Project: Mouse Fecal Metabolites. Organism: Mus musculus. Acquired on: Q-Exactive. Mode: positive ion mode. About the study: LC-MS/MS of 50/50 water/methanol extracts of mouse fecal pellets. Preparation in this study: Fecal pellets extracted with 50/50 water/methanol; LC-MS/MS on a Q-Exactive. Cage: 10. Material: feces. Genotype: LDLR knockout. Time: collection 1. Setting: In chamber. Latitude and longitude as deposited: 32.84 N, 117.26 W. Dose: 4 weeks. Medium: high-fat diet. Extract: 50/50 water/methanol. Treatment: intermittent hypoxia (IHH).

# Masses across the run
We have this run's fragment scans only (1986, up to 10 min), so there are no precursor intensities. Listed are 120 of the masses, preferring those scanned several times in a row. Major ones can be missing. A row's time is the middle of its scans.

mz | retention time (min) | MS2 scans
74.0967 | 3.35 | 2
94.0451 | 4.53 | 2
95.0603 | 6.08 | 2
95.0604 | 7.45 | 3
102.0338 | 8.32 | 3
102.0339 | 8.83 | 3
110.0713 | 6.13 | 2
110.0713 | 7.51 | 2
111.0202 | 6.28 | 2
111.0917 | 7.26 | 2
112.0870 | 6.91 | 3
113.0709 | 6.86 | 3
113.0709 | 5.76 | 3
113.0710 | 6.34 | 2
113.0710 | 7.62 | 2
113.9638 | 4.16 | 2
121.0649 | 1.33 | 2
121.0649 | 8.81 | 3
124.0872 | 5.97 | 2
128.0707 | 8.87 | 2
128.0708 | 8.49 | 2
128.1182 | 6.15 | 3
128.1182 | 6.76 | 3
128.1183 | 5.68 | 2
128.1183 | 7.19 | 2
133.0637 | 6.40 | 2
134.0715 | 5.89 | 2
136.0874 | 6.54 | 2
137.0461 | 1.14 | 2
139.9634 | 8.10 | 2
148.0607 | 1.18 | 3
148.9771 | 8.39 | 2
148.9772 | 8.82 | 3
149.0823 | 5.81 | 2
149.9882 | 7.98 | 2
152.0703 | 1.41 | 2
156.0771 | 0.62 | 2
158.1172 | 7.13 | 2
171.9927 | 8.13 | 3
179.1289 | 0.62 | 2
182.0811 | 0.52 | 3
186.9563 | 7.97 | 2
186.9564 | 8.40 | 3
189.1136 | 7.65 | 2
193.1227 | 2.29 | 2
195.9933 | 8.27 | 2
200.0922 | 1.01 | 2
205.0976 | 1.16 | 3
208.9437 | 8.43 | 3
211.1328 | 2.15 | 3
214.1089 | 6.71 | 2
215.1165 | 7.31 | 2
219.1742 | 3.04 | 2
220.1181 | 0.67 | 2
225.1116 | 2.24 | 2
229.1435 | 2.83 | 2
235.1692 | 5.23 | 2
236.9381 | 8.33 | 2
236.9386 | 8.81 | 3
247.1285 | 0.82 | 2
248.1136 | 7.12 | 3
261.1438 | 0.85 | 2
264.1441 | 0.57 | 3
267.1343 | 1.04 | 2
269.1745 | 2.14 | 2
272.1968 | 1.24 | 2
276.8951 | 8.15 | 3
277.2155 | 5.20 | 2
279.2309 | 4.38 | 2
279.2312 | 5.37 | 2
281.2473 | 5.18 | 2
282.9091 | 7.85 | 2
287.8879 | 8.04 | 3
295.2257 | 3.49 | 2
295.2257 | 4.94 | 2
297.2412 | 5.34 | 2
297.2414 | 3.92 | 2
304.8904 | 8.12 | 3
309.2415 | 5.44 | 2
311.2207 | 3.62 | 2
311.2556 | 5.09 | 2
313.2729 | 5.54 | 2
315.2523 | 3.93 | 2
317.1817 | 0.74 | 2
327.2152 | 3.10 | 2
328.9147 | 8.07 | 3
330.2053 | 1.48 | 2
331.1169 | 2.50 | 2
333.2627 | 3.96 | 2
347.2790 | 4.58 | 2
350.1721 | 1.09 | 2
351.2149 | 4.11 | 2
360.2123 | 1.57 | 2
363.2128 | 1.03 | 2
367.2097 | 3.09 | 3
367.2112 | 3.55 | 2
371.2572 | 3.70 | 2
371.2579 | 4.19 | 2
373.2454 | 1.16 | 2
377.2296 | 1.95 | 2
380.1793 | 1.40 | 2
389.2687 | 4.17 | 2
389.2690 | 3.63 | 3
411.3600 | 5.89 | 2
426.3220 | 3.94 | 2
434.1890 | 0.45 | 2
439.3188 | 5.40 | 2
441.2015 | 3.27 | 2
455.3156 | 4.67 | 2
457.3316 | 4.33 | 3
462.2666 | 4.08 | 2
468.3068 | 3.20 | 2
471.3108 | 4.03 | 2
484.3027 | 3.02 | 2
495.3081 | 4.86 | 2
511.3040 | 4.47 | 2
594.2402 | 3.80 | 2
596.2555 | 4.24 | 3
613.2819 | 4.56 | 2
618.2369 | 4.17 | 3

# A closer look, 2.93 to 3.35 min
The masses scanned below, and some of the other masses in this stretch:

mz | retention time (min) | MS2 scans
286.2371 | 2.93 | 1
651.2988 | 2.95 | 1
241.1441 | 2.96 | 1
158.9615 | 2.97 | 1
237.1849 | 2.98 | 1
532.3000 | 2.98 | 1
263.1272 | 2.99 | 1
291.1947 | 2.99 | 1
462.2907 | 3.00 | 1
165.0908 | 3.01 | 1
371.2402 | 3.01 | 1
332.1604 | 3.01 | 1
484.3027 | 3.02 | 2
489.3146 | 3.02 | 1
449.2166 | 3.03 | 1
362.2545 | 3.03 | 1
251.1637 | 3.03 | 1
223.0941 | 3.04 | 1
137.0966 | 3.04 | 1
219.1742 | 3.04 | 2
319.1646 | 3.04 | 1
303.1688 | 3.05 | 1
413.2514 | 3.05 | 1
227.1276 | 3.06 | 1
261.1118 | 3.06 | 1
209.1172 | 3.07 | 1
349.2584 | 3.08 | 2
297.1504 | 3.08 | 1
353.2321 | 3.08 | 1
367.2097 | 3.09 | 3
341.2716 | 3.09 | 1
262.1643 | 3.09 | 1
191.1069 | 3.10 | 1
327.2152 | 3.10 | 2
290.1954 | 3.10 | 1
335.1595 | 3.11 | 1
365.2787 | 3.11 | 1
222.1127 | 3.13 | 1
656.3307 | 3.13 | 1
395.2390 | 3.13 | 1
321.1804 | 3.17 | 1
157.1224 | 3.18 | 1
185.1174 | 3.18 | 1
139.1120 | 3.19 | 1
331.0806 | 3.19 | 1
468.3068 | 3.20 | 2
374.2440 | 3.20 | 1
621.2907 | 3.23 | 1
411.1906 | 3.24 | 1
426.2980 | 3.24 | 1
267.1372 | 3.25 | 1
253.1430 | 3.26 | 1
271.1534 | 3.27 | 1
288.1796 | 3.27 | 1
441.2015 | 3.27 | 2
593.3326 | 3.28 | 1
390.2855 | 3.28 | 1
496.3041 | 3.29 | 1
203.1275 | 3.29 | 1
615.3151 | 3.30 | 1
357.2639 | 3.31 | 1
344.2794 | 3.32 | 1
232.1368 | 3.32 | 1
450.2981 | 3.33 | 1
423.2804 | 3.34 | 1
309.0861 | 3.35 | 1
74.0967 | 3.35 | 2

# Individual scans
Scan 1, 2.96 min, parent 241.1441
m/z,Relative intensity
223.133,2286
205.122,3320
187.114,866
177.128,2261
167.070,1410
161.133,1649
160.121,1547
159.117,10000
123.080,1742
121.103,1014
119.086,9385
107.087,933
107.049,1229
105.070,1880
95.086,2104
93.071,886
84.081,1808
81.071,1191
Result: Neutral losses: H2O to 223.133, 2 H2O to 205.122, CH2O2 + H2O to 177.128, C6H10O4 to 95.086. Low-mass fragments fit 161.133 C12H17+, 119.086 C9H11+, 107.087 C8H11+, 105.070 C8H9+, 95.086 C7H11+, 93.071 C7H9+, 84.081 C5H10N+, 81.071 C6H9+.

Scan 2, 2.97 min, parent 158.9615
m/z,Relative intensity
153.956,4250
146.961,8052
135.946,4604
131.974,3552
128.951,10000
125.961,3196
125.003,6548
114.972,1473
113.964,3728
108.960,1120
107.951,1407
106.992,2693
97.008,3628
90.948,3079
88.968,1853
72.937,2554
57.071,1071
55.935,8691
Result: Reads as salt cluster ion.

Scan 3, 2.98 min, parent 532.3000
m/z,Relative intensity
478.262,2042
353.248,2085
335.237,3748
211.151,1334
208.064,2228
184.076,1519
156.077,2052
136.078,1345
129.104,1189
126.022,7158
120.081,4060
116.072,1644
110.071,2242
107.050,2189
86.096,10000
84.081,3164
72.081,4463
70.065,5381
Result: Low-mass fragments fit 120.081 C8H10N+, 116.072 C5H10NO2+, 107.050 C7H7O+, 86.096 C5H12N+, 84.081 C5H10N+, 72.081 C4H10N+, 70.065 C4H8N+.

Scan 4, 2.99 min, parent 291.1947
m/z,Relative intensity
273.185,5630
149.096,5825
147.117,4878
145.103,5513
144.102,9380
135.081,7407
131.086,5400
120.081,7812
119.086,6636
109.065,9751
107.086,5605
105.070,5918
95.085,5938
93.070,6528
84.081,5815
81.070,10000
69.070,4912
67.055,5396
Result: Neutral losses: H2O to 273.185. Low-mass fragments fit 147.117 C11H15+, 131.086 C10H11+, 119.086 C9H11+, 107.086 C8H11+, 105.070 C8H9+, 95.085 C7H11+, 93.070 C7H9+, 84.081 C5H10N+, 81.070 C6H9+, 69.070 C5H9+, 67.055 C5H7+.

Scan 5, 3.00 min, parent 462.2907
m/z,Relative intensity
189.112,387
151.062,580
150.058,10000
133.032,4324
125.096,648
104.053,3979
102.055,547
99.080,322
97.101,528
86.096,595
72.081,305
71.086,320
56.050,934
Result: Ion formula probably C23H44NO6S+.
Fragment ions: 150.058 C5H12NO2S+ | 133.032 C5H9O2S+ | 125.096 C8H13O+ | 104.053 C4H10NS+ | 102.055 C4H8NO2+ | 97.101 C7H13+ | 86.096 C5H12N+ | 56.050 C3H6N+

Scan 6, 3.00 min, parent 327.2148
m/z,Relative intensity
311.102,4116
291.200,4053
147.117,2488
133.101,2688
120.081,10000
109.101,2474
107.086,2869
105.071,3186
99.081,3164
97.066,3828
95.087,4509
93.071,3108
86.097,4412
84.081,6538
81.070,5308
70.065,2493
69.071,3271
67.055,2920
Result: Low-mass fragments fit 147.117 C11H15+, 133.101 C10H13+, 120.081 C8H10N+, 109.101 C8H13+, 107.086 C8H11+, 105.071 C8H9+, 97.066 C6H9O+, 95.087 C7H11+, 93.071 C7H9+, 86.097 C5H12N+, 84.081 C5H10N+, 81.070 C6H9+, 70.065 C4H8N+, 69.071 C5H9+, 67.055 C5H7+.

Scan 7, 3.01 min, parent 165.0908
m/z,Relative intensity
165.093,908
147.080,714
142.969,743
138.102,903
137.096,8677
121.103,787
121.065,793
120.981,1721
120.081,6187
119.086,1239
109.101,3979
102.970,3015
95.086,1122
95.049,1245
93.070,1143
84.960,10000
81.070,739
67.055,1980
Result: Neutral losses: CO to 137.096, CH2O2 to 119.086. Low-mass fragments fit 120.081 C8H10N+, 119.086 C9H11+, 109.101 C8H13+, 95.086 C7H11+, 93.070 C7H9+, 81.070 C6H9+, 67.055 C5H7+.

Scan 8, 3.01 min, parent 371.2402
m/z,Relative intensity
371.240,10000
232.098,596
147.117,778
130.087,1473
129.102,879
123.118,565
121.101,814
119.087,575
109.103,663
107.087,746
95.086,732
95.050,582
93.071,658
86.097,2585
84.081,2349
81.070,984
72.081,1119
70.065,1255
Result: Low-mass fragments fit 147.117 C11H15+, 121.101 C9H13+, 109.103 C8H13+, 107.087 C8H11+, 95.086 C7H11+, 95.050 C6H7O+, 93.071 C7H9+, 86.097 C5H12N+, 84.081 C5H10N+, 81.070 C6H9+, 72.081 C4H10N+, 70.065 C4H8N+.

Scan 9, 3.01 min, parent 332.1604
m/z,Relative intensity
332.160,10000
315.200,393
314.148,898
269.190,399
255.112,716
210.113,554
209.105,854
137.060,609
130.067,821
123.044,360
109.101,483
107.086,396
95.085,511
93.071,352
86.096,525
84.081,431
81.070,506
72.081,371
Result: Likely formula C17H21N3O4 ([M+H]+, ion C17H22N3O4+). This scan alone may not settle the call.
Ranked candidates for C17H18N2O4 [M+NH4]+: DMCM, CCc1c(C(=O)OC)ncc2[nH]c3cc(OC)c(OC)cc3c12, p=15% | other, p=85%
Fragment ions: 332.160 C17H22N3O4+ (precursor) | 314.148 C17H20N3O3+ loss of H2O | 255.112 C15H15N2O2+ loss of C2H7NO2 | 210.113 C11H16NO3+ loss of C6H6N2O | 137.060 C8H9O2+ loss of C9H13N3O2 | 123.044 C7H7O2+ | 109.101 C8H13+ | 107.086 C8H11+ | 95.085 C7H11+ | 93.071 C7H9+ | 86.096 C5H12N+ | 84.081 C5H10N+ | 81.070 C6H9+ | 72.081 C4H10N+

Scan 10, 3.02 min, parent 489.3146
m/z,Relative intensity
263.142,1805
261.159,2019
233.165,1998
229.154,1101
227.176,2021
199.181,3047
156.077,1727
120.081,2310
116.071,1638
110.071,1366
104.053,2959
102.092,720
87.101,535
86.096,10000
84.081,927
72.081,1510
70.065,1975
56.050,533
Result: Ion formula probably C23H45N4O5S+.
Fragment ions: 261.159 C15H21N2O2+ | 233.165 C14H21N2O+ | 229.154 C11H21N2O3+ | 227.176 C12H23N2O2+ | 199.181 C11H23N2O+ | 156.077 C6H10N3O2+ | 120.081 C8H10N+ | 116.071 C5H10NO2+ | 110.071 C5H8N3+ | 104.053 C4H10NS+ | 102.092 C5H12NO+ | 86.096 C5H12N+ | 84.081 C5H10N+ | 72.081 C4H10N+ | 70.065 C4H8N+ | 56.050 C3H6N+

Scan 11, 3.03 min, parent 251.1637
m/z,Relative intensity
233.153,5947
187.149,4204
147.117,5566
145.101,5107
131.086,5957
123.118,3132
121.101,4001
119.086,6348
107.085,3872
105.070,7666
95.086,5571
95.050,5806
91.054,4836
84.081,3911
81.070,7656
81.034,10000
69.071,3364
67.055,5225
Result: Neutral losses: H2O to 233.153, CH2O2 + H2O to 187.149. Low-mass fragments fit 147.117 C11H15+, 145.101 C11H13+, 131.086 C10H11+, 123.118 C9H15+, 121.101 C9H13+, 119.086 C9H11+, 107.085 C8H11+, 105.070 C8H9+, 95.086 C7H11+, 95.050 C6H7O+, 91.054 C7H7+, 84.081 C5H10N+, 81.070 C6H9+, 69.071 C5H9+, 67.055 C5H7+.

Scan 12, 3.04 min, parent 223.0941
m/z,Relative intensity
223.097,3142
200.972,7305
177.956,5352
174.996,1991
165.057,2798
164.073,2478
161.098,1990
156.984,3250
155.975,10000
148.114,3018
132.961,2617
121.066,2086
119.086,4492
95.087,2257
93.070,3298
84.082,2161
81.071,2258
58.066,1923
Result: Low-mass fragments fit 95.087 C7H11+, 93.070 C7H9+, 81.071 C6H9+, 58.066 C3H8N+.

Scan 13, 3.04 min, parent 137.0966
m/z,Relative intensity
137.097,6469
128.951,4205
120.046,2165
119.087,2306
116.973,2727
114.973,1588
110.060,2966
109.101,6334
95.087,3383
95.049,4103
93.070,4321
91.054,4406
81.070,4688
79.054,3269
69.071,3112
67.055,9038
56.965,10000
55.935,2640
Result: The ion is C9H13O+.
Fragment ions: 137.097 C9H13O+ (precursor) | 119.087 C9H11+ loss of H2O | 109.101 C8H13+ loss of CO | 95.087 C7H11+ loss of C2H2O | 95.049 C6H7O+ loss of C3H6 | 93.070 C7H9+ loss of C2H4O | 91.054 C7H7+ loss of C2H6O | 81.070 C6H9+ loss of C3H4O | 79.054 C6H7+ loss of C3H6O | 69.071 C5H9+ loss of C4H4O | 67.055 C5H7+ loss of C4H6O

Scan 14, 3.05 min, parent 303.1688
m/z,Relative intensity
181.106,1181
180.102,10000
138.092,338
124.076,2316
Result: Ion formula probably C17H23N2O3+.
Fragment ions: 180.102 C10H14NO2+ loss of C7H9NO | 124.076 C7H10NO+ loss of C10H13NO2

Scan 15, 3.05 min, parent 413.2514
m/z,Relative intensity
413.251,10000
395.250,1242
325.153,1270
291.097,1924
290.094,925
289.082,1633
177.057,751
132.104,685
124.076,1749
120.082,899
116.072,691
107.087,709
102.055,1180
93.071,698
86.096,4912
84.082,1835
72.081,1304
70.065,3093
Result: Low-mass fragments fit 107.087 C8H11+, 102.055 C4H8NO2+, 93.071 C7H9+, 86.096 C5H12N+, 84.082 C5H10N+, 72.081 C4H10N+, 70.065 C4H8N+.

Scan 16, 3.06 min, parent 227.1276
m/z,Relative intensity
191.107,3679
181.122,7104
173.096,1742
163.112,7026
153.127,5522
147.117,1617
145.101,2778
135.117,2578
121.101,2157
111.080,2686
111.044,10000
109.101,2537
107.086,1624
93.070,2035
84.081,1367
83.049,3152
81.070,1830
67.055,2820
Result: Neutral losses: 2 H2O to 191.107, CH2O2 to 181.122, CH2O2 + H2O to 163.112, C2H2O3 to 153.127. Low-mass fragments fit 147.117 C11H15+, 135.117 C10H15+, 121.101 C9H13+, 109.101 C8H13+, 107.086 C8H11+, 93.070 C7H9+, 84.081 C5H10N+, 81.070 C6H9+, 67.055 C5H7+.

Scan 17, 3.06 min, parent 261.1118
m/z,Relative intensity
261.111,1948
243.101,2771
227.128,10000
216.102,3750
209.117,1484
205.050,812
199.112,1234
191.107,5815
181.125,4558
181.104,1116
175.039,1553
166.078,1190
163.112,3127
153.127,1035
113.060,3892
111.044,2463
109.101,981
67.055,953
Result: Likely formula C15H16O4 ([M+H]+, ion C15H17O4+).
Fragment ions: 261.111 C15H17O4+ (precursor) | 243.101 C15H15O3+ loss of H2O | 205.050 C11H9O4+ loss of C4H8 | 199.112 C14H15O+ loss of CH2O3 | 191.107 C12H15O2+ loss of C3H2O2 | 175.039 C10H7O3+ loss of C5H10O | 163.112 C11H15O+ loss of C4H2O3 | 113.060 C6H9O2+ loss of C9H8O2 | 111.044 C6H7O2+ loss of C9H10O2 | 109.101 C8H13+ loss of C7H4O4 | 67.055 C5H7+ loss of C10H10O4

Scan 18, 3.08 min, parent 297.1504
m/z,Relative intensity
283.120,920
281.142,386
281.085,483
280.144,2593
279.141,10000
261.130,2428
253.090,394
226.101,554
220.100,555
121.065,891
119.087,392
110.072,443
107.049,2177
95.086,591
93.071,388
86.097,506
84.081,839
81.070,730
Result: Ion formula probably C19H21O3+. This scan alone may not settle the call.
Ranked candidates for C19H20O3 [M+H]+: Cryptotanshinone, CC1COC2=C1C(=O)C(=O)c1c2ccc2c1CCCC2(C)C, p=22% | CC1CC2=C(O1)C(=O)c1c(ccc3c1CCCC3(C)C)C2=O, p=3% | other, p=75%
Fragment ions: 279.141 C19H19O2+ loss of H2O | 261.130 C19H17O+ loss of 2 H2O | 121.065 C8H9O+ loss of C11H12O2 | 107.049 C7H7O+ loss of C12H14O2 | 95.086 C7H11+ | 81.070 C6H9+

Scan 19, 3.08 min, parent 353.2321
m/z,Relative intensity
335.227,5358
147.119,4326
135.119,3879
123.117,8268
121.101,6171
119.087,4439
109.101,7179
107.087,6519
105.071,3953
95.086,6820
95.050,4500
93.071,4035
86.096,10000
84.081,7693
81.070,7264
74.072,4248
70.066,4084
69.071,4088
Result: Low-mass fragments fit 123.117 C9H15+, 121.101 C9H13+, 109.101 C8H13+, 107.087 C8H11+, 95.086 C7H11+, 93.071 C7H9+, 86.096 C5H12N+, 84.081 C5H10N+, 81.070 C6H9+, 74.072 C2H8N3+, 70.066 C4H8N+, 69.071 C5H9+.

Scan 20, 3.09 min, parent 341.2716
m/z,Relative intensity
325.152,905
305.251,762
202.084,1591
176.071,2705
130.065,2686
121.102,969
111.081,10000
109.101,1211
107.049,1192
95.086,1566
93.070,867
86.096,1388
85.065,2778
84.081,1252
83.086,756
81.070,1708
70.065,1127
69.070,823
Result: Low-mass fragments fit 130.065 C9H8N+, 121.102 C9H13+, 109.101 C8H13+, 95.086 C7H11+, 93.070 C7H9+, 86.096 C5H12N+, 84.081 C5H10N+, 83.086 C6H11+, 81.070 C6H9+, 70.065 C4H8N+, 69.070 C5H9+.

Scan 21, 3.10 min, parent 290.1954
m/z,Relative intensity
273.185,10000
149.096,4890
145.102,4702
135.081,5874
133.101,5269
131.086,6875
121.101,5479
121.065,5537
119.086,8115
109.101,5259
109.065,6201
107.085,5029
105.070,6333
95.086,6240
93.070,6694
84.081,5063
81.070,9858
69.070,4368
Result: Ion formula probably C14H28NO5+. This scan alone may not settle the call.
Fragment ions: 149.096 C10H13O+ | 145.102 C11H13+ | 135.081 C9H11O+ | 133.101 C10H13+ | 131.086 C10H11+ | 121.101 C9H13+ | 121.065 C8H9O+ | 119.086 C9H11+ | 109.101 C8H13+ loss of C6H15NO5 | 109.065 C7H9O+ | 107.085 C8H11+ | 105.070 C8H9+ | 95.086 C7H11+ loss of C7H17NO5 | 93.070 C7H9+ | 81.070 C6H9+ | 69.070 C5H9+

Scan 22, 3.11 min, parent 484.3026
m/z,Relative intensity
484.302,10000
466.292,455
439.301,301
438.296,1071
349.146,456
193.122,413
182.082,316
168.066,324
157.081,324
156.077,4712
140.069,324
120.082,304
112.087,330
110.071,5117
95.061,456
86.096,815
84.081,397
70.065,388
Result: Likely formula C24H41N3O7 ([M+H]+, ion C24H42N3O7+). This scan alone may not settle the call.
Fragment ions: 484.302 C24H42N3O7+ (precursor) | 466.292 C24H40N3O6+ loss of H2O | 438.296 C23H40N3O5+ loss of CH2O2 | 193.122 C12H17O2+ | 182.082 C9H12NO3+ | 168.066 C8H10NO3+ | 156.077 C6H10N3O2+ | 112.087 C5H10N3+ | 110.071 C5H8N3+ | 95.061 C5H7N2+ | 86.096 C5H12N+ | 84.081 C5H10N+ | 70.065 C4H8N+

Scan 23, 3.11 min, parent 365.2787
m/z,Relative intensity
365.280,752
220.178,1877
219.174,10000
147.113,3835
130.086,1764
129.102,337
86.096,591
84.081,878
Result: Likely formula C21H36N2O3 ([M+H]+, ion C21H37N2O3+). Class: Carboxylic acids and derivatives.
Ranked candidates for C21H36N2O3 [M+H]+: CC(C)(C)c1cc(CNCCCCC(N)C(=O)O)cc(C(C)(C)C)c1O (in silico), p=20% | other, p=80%
Fragment ions: 365.280 C21H37N2O3+ (precursor) | 219.174 C15H23O+ loss of C6H14N2O2 | 147.113 C6H15N2O2+ | 130.086 C6H12NO2+ | 86.096 C5H12N+ | 84.081 C5H10N+

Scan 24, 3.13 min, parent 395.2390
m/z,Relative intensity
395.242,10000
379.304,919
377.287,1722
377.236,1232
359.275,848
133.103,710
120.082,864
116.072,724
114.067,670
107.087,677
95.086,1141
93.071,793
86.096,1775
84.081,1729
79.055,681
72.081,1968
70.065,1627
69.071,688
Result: Low-mass fragments fit 120.082 C8H10N+, 116.072 C5H10NO2+, 107.087 C8H11+, 95.086 C7H11+, 93.071 C7H9+, 86.096 C5H12N+, 84.081 C5H10N+, 79.055 C6H7+, 72.081 C4H10N+, 70.065 C4H8N+, 69.071 C5H9+.

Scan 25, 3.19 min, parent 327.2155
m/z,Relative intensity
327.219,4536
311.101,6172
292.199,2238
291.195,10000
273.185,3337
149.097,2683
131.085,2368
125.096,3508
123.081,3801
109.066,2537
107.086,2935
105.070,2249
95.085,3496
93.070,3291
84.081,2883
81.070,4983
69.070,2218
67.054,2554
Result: Neutral losses: 2 H2O to 291.195, 3 H2O to 273.185. Low-mass fragments fit 131.085 C10H11+, 109.066 C7H9O+, 107.086 C8H11+, 105.070 C8H9+, 95.085 C7H11+, 93.070 C7H9+, 84.081 C5H10N+, 81.070 C6H9+, 69.070 C5H9+, 67.054 C5H7+.

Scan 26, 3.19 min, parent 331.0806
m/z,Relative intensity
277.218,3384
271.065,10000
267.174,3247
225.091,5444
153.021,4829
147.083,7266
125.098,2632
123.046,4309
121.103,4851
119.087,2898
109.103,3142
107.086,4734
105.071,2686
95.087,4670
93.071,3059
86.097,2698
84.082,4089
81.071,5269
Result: Low-mass fragments fit 107.086 C8H11+, 105.071 C8H9+, 95.087 C7H11+, 93.071 C7H9+, 86.097 C5H12N+, 84.082 C5H10N+, 81.071 C6H9+.

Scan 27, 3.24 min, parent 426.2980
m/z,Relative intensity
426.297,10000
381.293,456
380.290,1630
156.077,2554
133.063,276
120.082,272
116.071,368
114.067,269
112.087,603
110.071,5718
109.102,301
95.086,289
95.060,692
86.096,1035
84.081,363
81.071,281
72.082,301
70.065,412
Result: Formula only (level 4): C22H39N3O5, [M+H]+.
Fragment ions: 426.297 C22H40N3O5+ (precursor) | 380.290 C21H38N3O3+ loss of CH2O2 | 156.077 C6H10N3O2+ | 120.082 C8H10N+ | 116.071 C5H10NO2+ | 112.087 C5H10N3+ | 110.071 C5H8N3+ | 109.102 C8H13+ | 95.086 C7H11+ | 95.060 C5H7N2+ | 86.096 C5H12N+ | 84.081 C5H10N+ | 81.071 C6H9+ | 72.082 C4H10N+ | 70.065 C4H8N+

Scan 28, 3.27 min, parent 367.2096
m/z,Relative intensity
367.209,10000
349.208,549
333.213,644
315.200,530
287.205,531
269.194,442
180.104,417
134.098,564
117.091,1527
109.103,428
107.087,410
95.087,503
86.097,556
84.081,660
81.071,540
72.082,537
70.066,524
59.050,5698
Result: Low-mass fragments fit 109.103 C8H13+, 107.087 C8H11+, 95.087 C7H11+, 86.097 C5H12N+, 84.081 C5H10N+, 81.071 C6H9+, 72.082 C4H10N+, 70.066 C4H8N+, 59.050 C3H7O+.

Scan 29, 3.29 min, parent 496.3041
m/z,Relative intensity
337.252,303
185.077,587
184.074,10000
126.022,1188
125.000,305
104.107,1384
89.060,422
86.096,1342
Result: Likely formula C23H46NO8P ([M+H]+, ion C23H47NO8P+).
Fragment ions: 184.074 C5H15NO4P+ | 104.107 C5H14NO+ | 89.060 C4H9O2+ | 86.096 C5H12N+

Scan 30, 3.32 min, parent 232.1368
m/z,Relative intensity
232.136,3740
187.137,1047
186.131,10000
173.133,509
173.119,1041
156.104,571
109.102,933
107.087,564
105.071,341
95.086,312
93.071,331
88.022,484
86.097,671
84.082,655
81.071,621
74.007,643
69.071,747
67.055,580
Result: Likely formula C11H21NO2S ([M+H]+, ion C11H22NO2S+). Class: Carboxylic acids and derivatives.
Fragment ions: 232.136 C11H22NO2S+ (precursor) | 186.131 C10H20NS+ loss of CH2O2 | 109.102 C8H13+ loss of C3H9NO2S | 107.087 C8H11+ | 88.022 C3H6NS+ loss of C8H16O2 | 86.097 C5H12N+ loss of C6H10O2S | 84.082 C5H10N+ loss of C6H12O2S | 81.071 C6H9+ loss of C5H13NO2S | 74.007 C2H4NS+ loss of C9H18O2 | 69.071 C5H9+ loss of C6H13NO2S | 67.055 C5H7+ loss of C6H15NO2S

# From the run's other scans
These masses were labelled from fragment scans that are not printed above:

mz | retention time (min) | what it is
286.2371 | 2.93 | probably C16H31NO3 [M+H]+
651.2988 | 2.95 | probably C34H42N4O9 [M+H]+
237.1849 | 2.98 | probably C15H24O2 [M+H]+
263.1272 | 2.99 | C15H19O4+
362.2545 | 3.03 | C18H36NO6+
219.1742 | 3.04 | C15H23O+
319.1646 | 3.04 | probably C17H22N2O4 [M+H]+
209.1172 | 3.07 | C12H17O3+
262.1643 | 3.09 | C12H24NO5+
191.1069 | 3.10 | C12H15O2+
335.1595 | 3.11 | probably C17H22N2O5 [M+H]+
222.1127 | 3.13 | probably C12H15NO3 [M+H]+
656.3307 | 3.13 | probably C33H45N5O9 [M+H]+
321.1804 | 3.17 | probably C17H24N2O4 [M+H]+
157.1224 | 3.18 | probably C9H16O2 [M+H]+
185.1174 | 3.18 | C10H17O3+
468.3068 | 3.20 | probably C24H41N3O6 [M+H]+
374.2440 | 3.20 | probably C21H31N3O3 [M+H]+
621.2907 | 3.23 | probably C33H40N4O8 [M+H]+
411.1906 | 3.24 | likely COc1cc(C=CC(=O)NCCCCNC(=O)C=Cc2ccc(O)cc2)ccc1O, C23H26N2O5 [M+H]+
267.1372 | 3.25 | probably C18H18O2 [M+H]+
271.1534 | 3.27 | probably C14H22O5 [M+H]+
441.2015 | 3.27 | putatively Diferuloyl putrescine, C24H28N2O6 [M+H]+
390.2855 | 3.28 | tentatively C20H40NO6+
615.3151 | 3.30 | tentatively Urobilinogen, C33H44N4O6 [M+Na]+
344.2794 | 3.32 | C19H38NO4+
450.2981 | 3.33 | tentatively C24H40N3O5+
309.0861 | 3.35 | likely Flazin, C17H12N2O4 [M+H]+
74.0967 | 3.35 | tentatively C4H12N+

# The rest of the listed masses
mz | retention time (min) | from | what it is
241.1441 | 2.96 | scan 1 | unlabelled
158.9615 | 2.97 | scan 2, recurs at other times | probably a salt cluster ion (perhaps background, or a peak's tail)
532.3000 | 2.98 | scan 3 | unlabelled
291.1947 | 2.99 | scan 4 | unlabelled
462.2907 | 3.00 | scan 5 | tentatively C23H44NO6S+
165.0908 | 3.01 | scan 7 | unlabelled
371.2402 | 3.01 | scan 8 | unlabelled
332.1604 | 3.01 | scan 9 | probably C17H21N3O4 [M+H]+
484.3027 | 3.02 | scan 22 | probably C24H41N3O7 [M+H]+
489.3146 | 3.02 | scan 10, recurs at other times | tentatively C23H45N4O5S+ (perhaps background, or a peak's tail)
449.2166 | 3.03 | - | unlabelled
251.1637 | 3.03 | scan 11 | unlabelled
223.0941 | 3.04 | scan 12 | unlabelled
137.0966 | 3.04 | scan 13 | C9H13O+
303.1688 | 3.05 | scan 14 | tentatively C17H23N2O3+
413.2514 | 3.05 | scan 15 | unlabelled
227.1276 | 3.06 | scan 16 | unlabelled
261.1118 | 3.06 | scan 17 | probably C15H16O4 [M+H]+
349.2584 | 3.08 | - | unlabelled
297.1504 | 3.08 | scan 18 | tentatively C19H21O3+
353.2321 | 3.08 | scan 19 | unlabelled
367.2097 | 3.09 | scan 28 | unlabelled
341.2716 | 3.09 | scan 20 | unlabelled
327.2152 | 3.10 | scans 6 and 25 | unlabelled
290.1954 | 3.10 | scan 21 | tentatively C14H28NO5+
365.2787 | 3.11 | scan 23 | probably C21H36N2O3 [M+H]+
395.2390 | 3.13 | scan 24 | unlabelled
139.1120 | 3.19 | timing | probably [M+H-H2O]+ of the molecule that gives 157.1224 (C9H16O2)
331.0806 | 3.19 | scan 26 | unlabelled
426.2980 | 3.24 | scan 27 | probably C22H39N3O5 [M+H]+
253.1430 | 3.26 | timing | probably [M+H-H2O]+ of the molecule that gives 271.1534 (C14H22O5)
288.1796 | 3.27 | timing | probably [M+NH4]+ of the molecule that gives 271.1534 (C14H22O5)
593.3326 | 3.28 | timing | probably [M+H]+ of the molecule that gives 615.3151 (tentatively Urobilinogen)
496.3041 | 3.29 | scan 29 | probably C23H46NO8P [M+H]+
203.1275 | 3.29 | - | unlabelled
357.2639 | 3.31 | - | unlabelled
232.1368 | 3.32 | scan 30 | probably C11H21NO2S [M+H]+
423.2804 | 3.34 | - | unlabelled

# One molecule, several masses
- At 3.18 min, 2 masses probably come from one molecule, C9H16O2: 157.1224 [M+H]+ and 139.1120 [M+H-H2O]+.
- At 3.27 min, 3 masses probably come from one molecule, C14H22O5: 271.1534 [M+H]+, 288.1796 [M+NH4]+ and 253.1430 [M+H-H2O]+.
- At 3.30 min, 2 masses probably come from one molecule, tentatively Urobilinogen (C33H44N4O6): 615.3151 [M+Na]+ and 593.3326 [M+H]+.